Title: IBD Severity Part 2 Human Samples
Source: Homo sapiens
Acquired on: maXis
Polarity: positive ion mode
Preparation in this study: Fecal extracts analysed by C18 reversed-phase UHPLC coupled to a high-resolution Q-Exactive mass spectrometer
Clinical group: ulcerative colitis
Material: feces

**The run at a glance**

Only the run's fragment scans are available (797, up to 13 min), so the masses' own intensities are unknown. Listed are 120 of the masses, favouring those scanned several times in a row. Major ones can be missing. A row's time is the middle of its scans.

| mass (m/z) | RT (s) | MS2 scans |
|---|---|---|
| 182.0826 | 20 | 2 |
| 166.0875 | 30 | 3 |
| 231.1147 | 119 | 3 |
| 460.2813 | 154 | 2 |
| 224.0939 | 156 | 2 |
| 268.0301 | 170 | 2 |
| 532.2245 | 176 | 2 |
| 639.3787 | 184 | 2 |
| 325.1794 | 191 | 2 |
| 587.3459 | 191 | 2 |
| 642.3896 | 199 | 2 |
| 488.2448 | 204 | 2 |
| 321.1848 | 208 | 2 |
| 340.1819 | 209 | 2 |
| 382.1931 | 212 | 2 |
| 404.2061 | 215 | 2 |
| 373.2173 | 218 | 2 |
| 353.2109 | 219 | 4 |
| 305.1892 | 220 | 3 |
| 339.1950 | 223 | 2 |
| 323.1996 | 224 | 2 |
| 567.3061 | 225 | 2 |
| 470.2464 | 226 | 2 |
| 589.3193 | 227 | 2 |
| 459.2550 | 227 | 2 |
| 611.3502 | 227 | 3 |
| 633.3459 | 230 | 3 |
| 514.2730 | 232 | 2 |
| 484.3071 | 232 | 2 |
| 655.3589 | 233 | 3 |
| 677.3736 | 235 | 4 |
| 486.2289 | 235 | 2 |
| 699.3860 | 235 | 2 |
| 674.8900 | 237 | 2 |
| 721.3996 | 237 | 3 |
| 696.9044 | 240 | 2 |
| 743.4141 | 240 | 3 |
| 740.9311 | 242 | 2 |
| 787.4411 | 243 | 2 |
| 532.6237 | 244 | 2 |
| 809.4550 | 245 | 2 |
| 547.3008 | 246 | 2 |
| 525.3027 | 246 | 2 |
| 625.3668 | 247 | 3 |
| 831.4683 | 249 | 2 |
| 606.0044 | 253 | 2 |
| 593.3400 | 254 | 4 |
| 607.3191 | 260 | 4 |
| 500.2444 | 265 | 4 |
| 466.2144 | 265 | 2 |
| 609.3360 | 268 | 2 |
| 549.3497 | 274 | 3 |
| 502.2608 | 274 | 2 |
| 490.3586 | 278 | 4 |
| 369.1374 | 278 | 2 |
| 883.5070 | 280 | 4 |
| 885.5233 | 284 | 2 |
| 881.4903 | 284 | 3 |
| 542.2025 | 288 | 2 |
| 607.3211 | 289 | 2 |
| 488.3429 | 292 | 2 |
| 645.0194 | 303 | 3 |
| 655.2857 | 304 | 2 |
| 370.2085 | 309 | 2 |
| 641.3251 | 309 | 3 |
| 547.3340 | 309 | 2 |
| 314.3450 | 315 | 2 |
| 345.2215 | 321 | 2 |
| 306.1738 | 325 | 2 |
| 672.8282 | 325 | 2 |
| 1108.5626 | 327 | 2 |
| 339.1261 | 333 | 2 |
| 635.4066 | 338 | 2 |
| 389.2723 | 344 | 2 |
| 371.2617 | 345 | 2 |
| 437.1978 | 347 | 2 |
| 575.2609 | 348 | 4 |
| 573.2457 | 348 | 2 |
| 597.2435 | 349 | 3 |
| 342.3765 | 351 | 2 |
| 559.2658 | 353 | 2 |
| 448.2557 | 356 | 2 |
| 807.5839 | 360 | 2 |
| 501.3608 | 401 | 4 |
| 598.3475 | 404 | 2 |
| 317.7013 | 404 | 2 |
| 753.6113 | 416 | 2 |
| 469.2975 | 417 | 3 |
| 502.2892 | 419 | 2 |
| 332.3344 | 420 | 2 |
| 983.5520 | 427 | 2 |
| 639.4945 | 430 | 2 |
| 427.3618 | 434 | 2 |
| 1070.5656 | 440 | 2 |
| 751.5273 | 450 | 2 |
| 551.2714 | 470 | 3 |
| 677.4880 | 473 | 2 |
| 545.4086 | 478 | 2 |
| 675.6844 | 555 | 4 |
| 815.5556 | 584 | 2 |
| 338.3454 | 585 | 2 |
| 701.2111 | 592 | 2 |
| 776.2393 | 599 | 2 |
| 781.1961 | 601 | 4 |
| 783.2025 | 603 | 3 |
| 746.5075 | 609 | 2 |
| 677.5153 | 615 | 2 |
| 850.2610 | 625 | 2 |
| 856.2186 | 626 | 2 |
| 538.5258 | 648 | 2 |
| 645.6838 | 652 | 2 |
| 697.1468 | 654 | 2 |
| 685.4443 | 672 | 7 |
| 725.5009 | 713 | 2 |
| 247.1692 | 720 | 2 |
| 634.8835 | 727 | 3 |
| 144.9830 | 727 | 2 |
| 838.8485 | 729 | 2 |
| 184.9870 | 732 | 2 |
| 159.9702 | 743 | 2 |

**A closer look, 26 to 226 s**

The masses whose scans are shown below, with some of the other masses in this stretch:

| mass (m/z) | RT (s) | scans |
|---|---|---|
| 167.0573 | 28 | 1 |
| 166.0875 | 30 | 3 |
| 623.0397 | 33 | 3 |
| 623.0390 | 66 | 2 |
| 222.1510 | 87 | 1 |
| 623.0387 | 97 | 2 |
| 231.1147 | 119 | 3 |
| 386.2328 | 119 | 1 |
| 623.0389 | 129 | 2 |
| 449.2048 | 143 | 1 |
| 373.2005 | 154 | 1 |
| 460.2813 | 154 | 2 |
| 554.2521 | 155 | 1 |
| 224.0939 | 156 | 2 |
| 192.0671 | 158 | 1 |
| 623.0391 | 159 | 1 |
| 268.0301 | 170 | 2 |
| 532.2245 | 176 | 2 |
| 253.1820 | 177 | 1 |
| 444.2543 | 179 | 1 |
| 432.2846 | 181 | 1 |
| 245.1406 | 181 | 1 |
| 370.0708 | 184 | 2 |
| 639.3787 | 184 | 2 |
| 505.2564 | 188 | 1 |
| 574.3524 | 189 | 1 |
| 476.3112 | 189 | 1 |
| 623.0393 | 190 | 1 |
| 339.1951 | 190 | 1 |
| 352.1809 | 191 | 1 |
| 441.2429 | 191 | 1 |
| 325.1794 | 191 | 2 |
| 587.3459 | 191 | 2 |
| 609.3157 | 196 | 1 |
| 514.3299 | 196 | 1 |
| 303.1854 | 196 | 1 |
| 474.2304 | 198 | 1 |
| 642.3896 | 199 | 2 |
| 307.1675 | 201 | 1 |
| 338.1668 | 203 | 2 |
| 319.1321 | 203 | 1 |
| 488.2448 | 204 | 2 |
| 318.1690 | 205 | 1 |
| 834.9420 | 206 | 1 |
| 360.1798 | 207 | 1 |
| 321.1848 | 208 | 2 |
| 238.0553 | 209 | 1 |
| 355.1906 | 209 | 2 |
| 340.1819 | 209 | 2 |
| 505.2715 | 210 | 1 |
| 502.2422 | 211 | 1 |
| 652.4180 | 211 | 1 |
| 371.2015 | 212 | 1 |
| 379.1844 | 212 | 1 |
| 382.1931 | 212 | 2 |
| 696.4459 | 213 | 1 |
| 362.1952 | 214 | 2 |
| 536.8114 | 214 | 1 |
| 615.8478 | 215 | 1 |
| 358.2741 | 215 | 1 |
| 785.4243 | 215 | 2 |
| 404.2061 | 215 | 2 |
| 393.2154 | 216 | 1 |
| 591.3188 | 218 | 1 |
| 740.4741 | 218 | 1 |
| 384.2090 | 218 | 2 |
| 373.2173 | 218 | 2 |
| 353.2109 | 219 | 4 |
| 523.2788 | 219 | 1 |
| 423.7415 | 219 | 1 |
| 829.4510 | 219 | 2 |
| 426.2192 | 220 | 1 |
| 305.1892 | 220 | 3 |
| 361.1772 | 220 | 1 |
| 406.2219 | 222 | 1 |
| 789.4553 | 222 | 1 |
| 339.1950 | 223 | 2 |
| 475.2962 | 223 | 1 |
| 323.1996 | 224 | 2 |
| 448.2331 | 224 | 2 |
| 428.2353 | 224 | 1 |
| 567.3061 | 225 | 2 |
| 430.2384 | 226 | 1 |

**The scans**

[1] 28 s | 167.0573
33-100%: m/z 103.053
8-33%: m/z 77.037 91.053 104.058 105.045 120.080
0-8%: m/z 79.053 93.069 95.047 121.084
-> Ion formula C6H7N4O2+; adduct and structure open. Much of the strong signal is not assigned to this ion.

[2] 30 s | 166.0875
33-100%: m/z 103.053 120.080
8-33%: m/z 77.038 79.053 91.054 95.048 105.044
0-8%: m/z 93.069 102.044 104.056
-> [M+H]+ of C9H11NO2; best candidate, uncertain: Phenylalanine, NC(Cc1ccccc1)C(=O)O. Estimated probability 0.67.
Peaks:
  120.080: C8H10N+ (loss of CH2O2)
  103.053: C8H7+ (loss of CH5NO2)
  95.048: C6H7O+ (loss of C3H5NO)
  93.069: C7H9+ (loss of C2H3NO2)
  91.054: C7H7+ (loss of C2H5NO2)
  79.053: C6H7+ (loss of C3H5NO2)
  77.038: C6H5+ (loss of C3H7NO2)
Ranked candidates for C9H11NO2 [M+H]+:
  Phenylalanine, NC(Cc1ccccc1)C(=O)O, p=67%
  something else, p=33%

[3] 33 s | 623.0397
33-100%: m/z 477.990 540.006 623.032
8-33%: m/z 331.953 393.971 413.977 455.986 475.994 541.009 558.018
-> Likely inorganic or metal-containing ion. This scan alone may not settle the call. Estimated probability 0.74.

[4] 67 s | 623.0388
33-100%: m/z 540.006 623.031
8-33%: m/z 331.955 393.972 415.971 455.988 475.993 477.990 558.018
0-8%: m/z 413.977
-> Likely inorganic or metal-containing ion. This scan alone may not settle the call. Estimated probability 0.74.

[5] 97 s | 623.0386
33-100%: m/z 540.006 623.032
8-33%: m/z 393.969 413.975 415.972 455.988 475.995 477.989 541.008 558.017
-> Likely inorganic or metal-containing ion. This scan alone may not settle the call. Estimated probability 0.77.

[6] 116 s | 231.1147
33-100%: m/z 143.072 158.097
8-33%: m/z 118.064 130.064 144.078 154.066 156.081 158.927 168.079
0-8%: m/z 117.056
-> [M+H]+ of C13H14N2O2; best candidate, uncertain: Tetrahydroharman-3-carboxylic acid, CC1NC(C(=O)O)Cc2c1[nH]c1ccccc21. This scan alone may not settle the call. Estimated probability 0.62.
Peaks:
  168.079: C12H10N+ (loss of CH5NO2)
  158.097: C11H12N+ (loss of C2H3NO2)
  156.081: C11H10N+ (loss of C2H5NO2)
  154.066: C11H8N+ (loss of C2H7NO2)
  130.064: C9H8N+ (loss of C4H7NO2)
  118.064: C8H8N+ (loss of C5H7NO2)
Ranked candidates for C13H14N2O2 [M+H]+:
  Tetrahydroharman-3-carboxylic acid, CC1NC(C(=O)O)Cc2c1[nH]c1ccccc21, p=62%
  CC1c2c([nH]c3ccccc23)CNC1C(=O)O, p=3%
  something else, p=35%

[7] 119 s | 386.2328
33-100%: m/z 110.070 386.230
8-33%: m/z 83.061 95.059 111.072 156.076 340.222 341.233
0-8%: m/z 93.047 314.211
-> Tentative composition C18H32N3O6+. Estimated probability 0.89.
Peaks:
  386.230: C18H32N3O6+ (precursor)
  340.222: C17H30N3O4+ (loss of CH2O2)
  156.076: C6H10N3O2+
  110.070: C5H8N3+
  95.059: C5H7N2+
  83.061: C4H7N2+

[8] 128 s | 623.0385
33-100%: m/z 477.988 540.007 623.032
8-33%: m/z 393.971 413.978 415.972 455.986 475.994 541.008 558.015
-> Likely inorganic or metal-containing ion. This scan alone may not settle the call. Estimated probability 0.78.

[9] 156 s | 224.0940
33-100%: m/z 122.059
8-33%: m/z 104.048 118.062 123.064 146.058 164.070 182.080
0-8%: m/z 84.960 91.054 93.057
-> Tentative composition C11H14NO4+. This scan alone may not settle the call. Estimated probability 0.73.
Peaks:
  182.080: C9H12NO3+ (loss of C2H2O)
  164.070: C9H10NO2+ (loss of C2H4O2)
  146.058: C9H8NO+ (loss of C2H6O3)
  122.059: C7H8NO+ (loss of C4H6O3)
  104.048: C7H6N+ (loss of C4H8O4)
  91.054: C7H7+ (loss of C4H7NO4)

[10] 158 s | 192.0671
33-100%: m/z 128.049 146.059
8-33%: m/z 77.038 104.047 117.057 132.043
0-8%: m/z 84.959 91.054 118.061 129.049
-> Likely (2-oxo-2,3-dihydro-1H-indol-3-yl)acetic acid, O=C(O)CC1C(O)=Nc2ccccc21 (C10H9NO3, [M+H]+). Estimated probability 0.86. Class: Indoles and derivatives.
Peaks:
  146.059: C9H8NO+ (loss of CH2O2)
  132.043: C8H6NO+ (loss of C2H4O2)
  128.049: C9H6N+ (loss of CH2O2 + H2O)
  104.047: C7H6N+ (loss of C3H4O3)
  91.054: C7H7+ benzyl/tropylium
  77.038: C6H5+ phenyl
Ranked candidates for C10H9NO3 [M+H]+:
  (2-oxo-2,3-dihydro-1H-indol-3-yl)acetic acid, O=C(O)CC1C(O)=Nc2ccccc21, p=86%
  something else, p=14%

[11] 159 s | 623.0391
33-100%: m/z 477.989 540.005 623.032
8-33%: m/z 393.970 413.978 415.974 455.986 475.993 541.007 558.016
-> Likely inorganic or metal-containing ion. This scan alone may not settle the call. Estimated probability 0.76.

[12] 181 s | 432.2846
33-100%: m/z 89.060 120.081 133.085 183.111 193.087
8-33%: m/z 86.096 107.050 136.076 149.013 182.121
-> Ion formula C18H42NO10+; adduct and structure open. This scan alone may not settle the call.

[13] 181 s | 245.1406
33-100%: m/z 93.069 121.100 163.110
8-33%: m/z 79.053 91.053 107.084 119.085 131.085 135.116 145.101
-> Likely formula C12H20O5 ([M+H]+, ion C12H21O5+). Estimated probability 0.86.
Peaks:
  163.110: C11H15O+
  145.101: C11H13+
  135.116: C10H15+ (loss of C2H6O5)
  131.085: C10H11+
  121.100: C9H13+ (loss of C3H8O5)
  119.085: C9H11+
  107.084: C8H11+ (loss of C4H10O5)
  93.069: C7H9+ (loss of C5H12O5)
  91.053: C7H7+
  79.053: C6H7+ (loss of C6H14O5)

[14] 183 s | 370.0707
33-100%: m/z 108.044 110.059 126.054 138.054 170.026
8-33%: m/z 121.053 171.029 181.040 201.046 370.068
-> Likely formula C15H13F2N3O4S ([M+H]+, ion C15H14F2N3O4S+). Estimated probability 0.85. Class: Benzimidazoles. This scan alone may not settle the call.
Ranked candidates for C15H13F2N3O4S [M+H]+:
  COc1c(CS(=O)c2nc3ccc(OC(F)F)cc3[nH]2)[nH]ccc1=O, p=29%
  COc1c(CSc2nc3cc(O)c(OC(F)F)cc3[nH]2)[nH]ccc1=O (in silico), p=3%
  something else, p=68%

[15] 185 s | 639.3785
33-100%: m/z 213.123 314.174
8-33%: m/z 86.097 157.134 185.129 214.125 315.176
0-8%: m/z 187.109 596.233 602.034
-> Likely formula C30H50N6O9 ([M+H]+, ion C30H51N6O9+). This scan alone may not settle the call. Estimated probability 0.75.
Peaks:
  314.174: C19H24NO3+
  213.123: C10H17N2O3+
  157.134: C8H17N2O+
  86.097: C5H12N+

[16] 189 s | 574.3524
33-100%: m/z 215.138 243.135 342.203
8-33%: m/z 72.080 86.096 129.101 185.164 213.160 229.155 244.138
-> Likely formula C26H47N5O9 ([M+H]+, ion C26H48N5O9+). This scan alone may not settle the call. Estimated probability 0.83.
Peaks:
  342.203: C16H28N3O5+
  215.138: C10H19N2O3+
  213.160: C11H21N2O2+
  185.164: C10H21N2O+
  129.101: C6H13N2O+
  86.096: C5H12N+
  72.080: C4H10N+

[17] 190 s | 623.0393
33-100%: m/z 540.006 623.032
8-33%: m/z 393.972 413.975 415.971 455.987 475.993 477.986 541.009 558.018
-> Likely inorganic or metal-containing ion. This scan alone may not settle the call. Estimated probability 0.74.

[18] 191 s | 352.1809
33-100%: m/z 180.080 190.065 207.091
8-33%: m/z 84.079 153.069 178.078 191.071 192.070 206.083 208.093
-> [M+H]+ of C19H21N5O2; a weak lead is CC(C)C(NCc1ccc(-c2ccccc2-c2nn[nH]n2)cc1)C(=O)O or something close to it. Estimated probability 0.51.
Peaks:
  207.091: C14H11N2+ (loss of C5H11N3O2)
  190.065: C14H8N+ (loss of C5H14N4O2)
  180.080: C13H10N+ (loss of C6H12N4O2)
  153.069: C12H9+ (loss of C7H13N5O2)
  84.079: C5H10N+
Ranked candidates for C19H21N5O2 [M+H]+:
  CC(C)C(NCc1ccc(-c2ccccc2-c2nn[nH]n2)cc1)C(=O)O, p=35%
  something else, p=65%

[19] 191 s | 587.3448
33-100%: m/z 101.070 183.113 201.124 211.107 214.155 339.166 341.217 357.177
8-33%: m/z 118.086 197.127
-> Likely formula C26H46N6O9 ([M+H]+, ion C26H47N6O9+). Estimated probability 0.89. Class: Carboxylic acids and derivatives. This scan alone may not settle the call.
Peaks:
  357.177: C15H25N4O6+
  211.107: C10H15N2O3+
  201.124: C9H17N2O3+
  197.127: C10H17N2O2+
  183.113: C9H15N2O2+
  118.086: C5H12NO2+
  101.070: C4H9N2O+

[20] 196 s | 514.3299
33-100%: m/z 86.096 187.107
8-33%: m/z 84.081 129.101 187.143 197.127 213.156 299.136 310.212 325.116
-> Tentative composition C24H44N5O7+. This scan alone may not settle the call. Estimated probability 0.72.
Peaks:
  299.136: C12H19N4O5+
  197.127: C10H17N2O2+
  187.143: C9H19N2O2+
  187.107: C8H15N2O3+
  129.101: C6H13N2O+
  86.096: C5H12N+
  84.081: C5H10N+

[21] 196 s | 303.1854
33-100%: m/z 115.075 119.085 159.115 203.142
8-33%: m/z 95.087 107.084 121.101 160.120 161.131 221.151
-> Likely formula C15H26O6 ([M+H]+, ion C15H27O6+). Estimated probability 0.73.
Peaks:
  221.151: C14H21O2+
  203.142: C14H19O+
  161.131: C12H17+
  159.115: C12H15+
  121.101: C9H13+ (loss of C6H14O6)
  119.085: C9H11+
  115.075: C6H11O2+ (loss of C9H16O4)
  107.084: C8H11+ (loss of C7H16O6)
  95.087: C7H11+

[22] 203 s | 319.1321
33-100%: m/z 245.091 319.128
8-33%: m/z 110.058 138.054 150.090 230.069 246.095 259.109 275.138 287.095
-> Tentative composition C16H19N2O5+. This spectrum alone may not be enough to confirm it. Estimated probability 0.55.
Peaks:
  319.128: C16H19N2O5+ (precursor)
  275.138: C15H19N2O3+ (loss of CO2)
  259.109: C14H15N2O3+ (loss of C2H4O2)
  245.091: C13H13N2O3+ (loss of C3H6O2)
  150.090: C9H12NO+ (loss of C7H7NO4)
  138.054: C7H8NO2+ (loss of C9H11NO3)
  110.058: C6H8NO+

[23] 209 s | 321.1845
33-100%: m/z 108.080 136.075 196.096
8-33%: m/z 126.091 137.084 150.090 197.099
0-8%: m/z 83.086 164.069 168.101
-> Tentative composition C17H25N2O4+. This spectrum alone may not be enough to confirm it. Estimated probability 0.51.
Peaks:
  196.096: C10H14NO3+ (loss of C7H11NO)
  168.101: C9H14NO2+ (loss of C8H11NO2)
  164.069: C9H10NO2+ (loss of C8H15NO2)
  150.090: C9H12NO+ (loss of C8H13NO3)
  136.075: C8H10NO+ (loss of C9H15NO3)
  126.091: C7H12NO+ (loss of C10H13NO3)
  108.080: C7H10N+
  83.086: C6H11+

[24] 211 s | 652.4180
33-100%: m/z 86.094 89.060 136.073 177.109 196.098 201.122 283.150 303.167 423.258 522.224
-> Ion formula C28H62NO15+; adduct and structure open. This scan alone may not settle the call.

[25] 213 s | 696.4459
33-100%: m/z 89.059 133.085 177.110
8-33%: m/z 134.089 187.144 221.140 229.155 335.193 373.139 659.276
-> [M+NH4]+ of C30H62O16; a weak lead is HO-PEG15-OH, OCCOCCOCCOCCOCCOCCOCCOCCOCCOCCOCCOCCOCCOCCOCCO or something close to it. Estimated probability 0.54.
Peaks:
  229.155: C16H21O+
  177.110: C8H17O4+
  133.085: C6H13O3+
  89.059: C4H9O2+
Ranked candidates for C30H62O16 [M+NH4]+:
  HO-PEG15-OH, OCCOCCOCCOCCOCCOCCOCCOCCOCCOCCOCCOCCOCCOCCOCCO, p=24%
  something else, p=76%

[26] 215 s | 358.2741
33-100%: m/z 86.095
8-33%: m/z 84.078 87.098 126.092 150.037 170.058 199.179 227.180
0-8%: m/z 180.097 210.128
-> Likely formula C18H35N3O4 ([M+H]+, ion C18H36N3O4+). Estimated probability 0.93.
Peaks:
  227.180: C17H23+
  199.179: C11H23N2O+ (loss of C7H13NO3)
  180.097: C5H14N3O4+ (loss of C13H22)
  170.058: C11H8NO+
  126.092: C7H12NO+
  86.095: C5H12N+
Ranked candidates for C18H35N3O4 [M+H]+:
  Leu-leu-leu, CC(C)CC(N)C(=O)NC(CC(C)C)C(=O)NC(CC(C)C)C(=O)O, p=15%
  Ile-Ile-Ile, CCC(C)C(N)C(=O)NC(C(=O)NC(C(=O)O)C(C)CC)C(C)CC, p=4%
  something else, p=81%

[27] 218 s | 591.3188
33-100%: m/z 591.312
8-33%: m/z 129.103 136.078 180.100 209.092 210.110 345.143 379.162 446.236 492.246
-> Tentative composition C26H44N6NaO8+. This ion alone may not settle the call. Estimated probability 0.66.
Peaks:
  591.312: C26H44N6NaO8+ (precursor)
  492.246: C23H34N5O7+
  379.162: C17H23N4O6+
  129.103: C6H13N2O+

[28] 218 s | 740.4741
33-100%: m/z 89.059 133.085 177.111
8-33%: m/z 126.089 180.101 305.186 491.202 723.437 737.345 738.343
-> Tentative composition C32H70NO17+. This scan alone may not settle the call. Estimated probability 0.73.
Peaks:
  723.437: C32H67O17+ (loss of NH3)
  305.186: C22H25O+
  180.101: C10H14NO2+
  177.111: C8H17O4+
  133.085: C6H13O3+
  89.059: C4H9O2+

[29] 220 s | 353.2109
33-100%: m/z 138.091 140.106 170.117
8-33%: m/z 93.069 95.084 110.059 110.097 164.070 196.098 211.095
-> Tentative composition C19H25N6O+. This ion alone may not settle the call. Estimated probability 0.55.
Peaks:
  211.095: C12H11N4+ (loss of C7H14N2O)
  140.106: C8H14NO+
  138.091: C8H12NO+
  110.097: C7H12N+
  110.059: C6H8NO+
  95.084: C7H11+
  93.069: C7H9+

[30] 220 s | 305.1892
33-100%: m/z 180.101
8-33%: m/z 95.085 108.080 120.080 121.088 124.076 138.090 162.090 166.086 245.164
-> Tentative composition C17H25N2O3+. Estimated probability 0.66.
Peaks:
  245.164: C15H21N2O+ (loss of C2H4O2)
  180.101: C10H14NO2+ (loss of C7H11NO)
  166.086: C9H12NO2+ (loss of C8H13NO)
  162.090: C10H12NO+ (loss of C7H13NO2)
  138.090: C8H12NO+ (loss of C9H13NO2)
  124.076: C7H10NO+ (loss of C10H15NO2)
  120.080: C8H10N+ (loss of C9H15NO3)
  108.080: C7H10N+ (loss of C10H15NO3)
  95.085: C7H11+

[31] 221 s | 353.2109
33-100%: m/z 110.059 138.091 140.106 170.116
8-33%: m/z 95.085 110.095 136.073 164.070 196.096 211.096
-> Tentative composition C19H25N6O+. This ion alone may not settle the call. Estimated probability 0.66.
Peaks:
  211.096: C12H11N4+ (loss of C7H14N2O)
  140.106: C8H14NO+
  138.091: C8H12NO+
  110.095: C7H12N+
  110.059: C6H8NO+
  95.085: C7H11+

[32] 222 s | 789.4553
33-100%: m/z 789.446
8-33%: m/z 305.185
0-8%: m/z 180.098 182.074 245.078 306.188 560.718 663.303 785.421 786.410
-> Tentative composition C34H70NaO18+. This scan alone may not settle the call.

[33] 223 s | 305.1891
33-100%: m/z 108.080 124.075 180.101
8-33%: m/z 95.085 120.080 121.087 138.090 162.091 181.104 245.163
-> Tentative composition C17H25N2O3+. Estimated probability 0.66.
Peaks:
  245.163: C15H21N2O+ (loss of C2H4O2)
  180.101: C10H14NO2+ (loss of C7H11NO)
  162.091: C10H12NO+ (loss of C7H13NO2)
  138.090: C8H12NO+ (loss of C9H13NO2)
  124.075: C7H10NO+ (loss of C10H15NO2)
  120.080: C8H10N+ (loss of C9H15NO3)
  108.080: C7H10N+ (loss of C10H15NO3)
  95.085: C7H11+

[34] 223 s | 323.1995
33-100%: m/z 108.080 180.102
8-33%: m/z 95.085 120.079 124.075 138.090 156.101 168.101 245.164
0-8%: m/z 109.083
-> Tentative composition C17H27N2O4+. Estimated probability 0.64.
Peaks:
  245.164: C15H21N2O+ (loss of C2H6O3)
  180.102: C10H14NO2+ (loss of C7H13NO2)
  168.101: C9H14NO2+ (loss of C8H13NO2)
  156.101: C8H14NO2+ (loss of C9H13NO2)
  138.090: C8H12NO+ (loss of C9H15NO3)
  124.075: C7H10NO+ (loss of C10H17NO3)
  120.079: C8H10N+
  108.080: C7H10N+
  95.085: C7H11+

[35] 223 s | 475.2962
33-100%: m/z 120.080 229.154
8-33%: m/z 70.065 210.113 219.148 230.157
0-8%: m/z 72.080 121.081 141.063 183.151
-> Likely formula C25H38N4O5 ([M+H]+, ion C25H39N4O5+). This scan alone may not settle the call. Estimated probability 0.81.
Peaks:
  229.154: C11H21N2O3+
  219.148: C13H19N2O+
  210.113: C11H16NO3+
  141.063: C6H9N2O2+
  120.080: C8H10N+
  72.080: C4H10N+
  70.065: C4H8N+

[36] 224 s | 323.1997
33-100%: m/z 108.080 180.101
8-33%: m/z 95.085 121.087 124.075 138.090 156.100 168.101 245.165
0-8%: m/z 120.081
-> Tentative composition C17H27N2O4+. Estimated probability 0.64.
Peaks:
  245.165: C15H21N2O+ (loss of C2H6O3)
  180.101: C10H14NO2+ (loss of C7H13NO2)
  168.101: C9H14NO2+ (loss of C8H13NO2)
  156.100: C8H14NO2+ (loss of C9H13NO2)
  138.090: C8H12NO+ (loss of C9H15NO3)
  124.075: C7H10NO+ (loss of C10H17NO3)
  121.087: C5H13O3+
  120.081: C8H10N+
  108.080: C7H10N+
  95.085: C7H11+

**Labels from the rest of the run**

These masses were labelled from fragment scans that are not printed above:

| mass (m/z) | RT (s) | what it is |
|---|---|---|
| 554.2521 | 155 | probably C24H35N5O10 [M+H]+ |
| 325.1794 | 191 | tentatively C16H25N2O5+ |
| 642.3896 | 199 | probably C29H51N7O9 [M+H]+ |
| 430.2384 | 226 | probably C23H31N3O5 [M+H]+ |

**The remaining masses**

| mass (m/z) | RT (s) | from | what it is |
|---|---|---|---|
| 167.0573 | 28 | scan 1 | probably C6H7N4O2+ (the spectrum may be mixed) |
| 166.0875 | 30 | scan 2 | tentatively Phenylalanine, C9H11NO2 [M+H]+ |
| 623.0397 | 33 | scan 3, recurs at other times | probably an inorganic or metal-containing ion (perhaps background, or a peak's tail) |
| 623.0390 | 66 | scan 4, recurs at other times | probably an inorganic or metal-containing ion (perhaps background, or a peak's tail) |
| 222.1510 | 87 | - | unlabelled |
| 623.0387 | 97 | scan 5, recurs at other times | probably an inorganic or metal-containing ion (perhaps background, or a peak's tail) |
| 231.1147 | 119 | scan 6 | tentatively Tetrahydroharman-3-carboxylic acid, C13H14N2O2 [M+H]+ |
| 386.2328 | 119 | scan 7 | tentatively C18H32N3O6+ |
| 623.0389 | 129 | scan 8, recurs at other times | probably an inorganic or metal-containing ion (perhaps background, or a peak's tail) |
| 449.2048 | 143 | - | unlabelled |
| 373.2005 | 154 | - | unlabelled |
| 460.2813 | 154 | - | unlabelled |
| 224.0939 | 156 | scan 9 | tentatively C11H14NO4+ |
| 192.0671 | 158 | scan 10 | likely (2-oxo-2,3-dihydro-1H-indol-3-yl)acetic acid, C10H9NO3 [M+H]+ |
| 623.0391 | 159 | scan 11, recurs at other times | probably an inorganic or metal-containing ion (perhaps background, or a peak's tail) |
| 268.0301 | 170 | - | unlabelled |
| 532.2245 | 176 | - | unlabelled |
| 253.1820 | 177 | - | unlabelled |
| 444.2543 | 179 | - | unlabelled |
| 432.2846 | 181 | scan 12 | probably C18H42NO10+ |
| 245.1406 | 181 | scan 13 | probably C12H20O5 [M+H]+ |
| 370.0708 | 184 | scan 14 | probably C15H13F2N3O4S [M+H]+ |
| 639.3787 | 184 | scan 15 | probably C30H50N6O9 [M+H]+ |
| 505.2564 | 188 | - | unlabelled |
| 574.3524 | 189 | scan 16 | probably C26H47N5O9 [M+H]+ |
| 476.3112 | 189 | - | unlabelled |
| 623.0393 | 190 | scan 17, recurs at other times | probably an inorganic or metal-containing ion (perhaps background, or a peak's tail) |
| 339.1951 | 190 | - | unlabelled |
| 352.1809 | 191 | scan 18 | tentatively CC(C)C(NCc1ccc(-c2ccccc2-c2nn[nH]n2)cc1)C(=O)O or an isomer, C19H21N5O2 [M+H]+ |
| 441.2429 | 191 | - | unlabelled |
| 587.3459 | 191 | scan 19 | probably C26H46N6O9 [M+H]+ |
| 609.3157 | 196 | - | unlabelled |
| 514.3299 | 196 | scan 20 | tentatively C24H44N5O7+ |
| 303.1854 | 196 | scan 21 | probably C15H26O6 [M+H]+ |
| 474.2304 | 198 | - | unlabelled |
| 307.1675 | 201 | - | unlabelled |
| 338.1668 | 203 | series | probably a PEG-type polymer or detergent, in a series 44.026 Da apart in neutral mass |
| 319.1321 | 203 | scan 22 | tentatively C16H19N2O5+ |
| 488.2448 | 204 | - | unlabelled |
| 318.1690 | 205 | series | probably a PEG-type polymer or detergent, in a series 44.026 Da apart in neutral mass |
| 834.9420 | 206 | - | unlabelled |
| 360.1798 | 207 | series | probably a PEG-type polymer or detergent, in a series 44.026 Da apart in neutral mass |
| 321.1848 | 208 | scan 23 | tentatively C17H25N2O4+ |
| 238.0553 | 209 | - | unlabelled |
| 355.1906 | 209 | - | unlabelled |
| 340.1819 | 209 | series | probably a PEG-type polymer or detergent, in a series 44.026 Da apart in neutral mass |
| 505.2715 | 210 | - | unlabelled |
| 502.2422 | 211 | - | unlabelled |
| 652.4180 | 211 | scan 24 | probably C28H62NO15+ |
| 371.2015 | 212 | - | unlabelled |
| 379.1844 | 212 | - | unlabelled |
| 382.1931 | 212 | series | probably a PEG-type polymer or detergent, in a series 44.026 Da apart in neutral mass |
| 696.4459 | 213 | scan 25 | tentatively HO-PEG15-OH or an isomer, C30H62O16 [M+NH4]+, usually a lab contaminant |
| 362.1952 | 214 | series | probably a PEG-type polymer or detergent, in a series 44.026 Da apart in neutral mass |
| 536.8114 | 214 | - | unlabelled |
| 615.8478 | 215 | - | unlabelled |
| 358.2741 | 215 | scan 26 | probably C18H35N3O4 [M+H]+ |
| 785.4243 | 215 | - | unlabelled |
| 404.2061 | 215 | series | probably a PEG-type polymer or detergent, in a series 44.026 Da apart in neutral mass |
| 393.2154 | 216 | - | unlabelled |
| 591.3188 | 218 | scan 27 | tentatively C26H44N6NaO8+ |
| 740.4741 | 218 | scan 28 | tentatively C32H70NO17+ |
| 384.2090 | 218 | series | probably a PEG-type polymer or detergent, in a series 44.026 Da apart in neutral mass |
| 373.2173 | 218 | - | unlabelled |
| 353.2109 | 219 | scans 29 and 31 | tentatively C19H25N6O+ |
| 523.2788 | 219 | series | probably a PEG-type polymer or detergent, in a series 44.026 Da apart in neutral mass |
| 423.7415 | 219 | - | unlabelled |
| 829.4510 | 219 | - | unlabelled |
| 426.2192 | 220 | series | probably a PEG-type polymer or detergent, in a series 44.026 Da apart in neutral mass |
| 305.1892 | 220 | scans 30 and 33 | tentatively C17H25N2O3+ |
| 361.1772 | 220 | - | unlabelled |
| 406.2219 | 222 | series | probably a PEG-type polymer or detergent, in a series 44.026 Da apart in neutral mass |
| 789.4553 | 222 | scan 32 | tentatively C34H70NaO18+ |
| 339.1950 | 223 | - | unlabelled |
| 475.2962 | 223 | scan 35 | probably C25H38N4O5 [M+H]+ |
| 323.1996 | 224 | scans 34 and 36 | tentatively C17H27N2O4+ |
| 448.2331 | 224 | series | probably a PEG-type polymer or detergent, in a series 44.026 Da apart in neutral mass |
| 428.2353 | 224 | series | probably a PEG-type polymer or detergent, in a series 44.026 Da apart in neutral mass |
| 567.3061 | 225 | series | probably a PEG-type polymer or detergent, in a series 44.026 Da apart in neutral mass |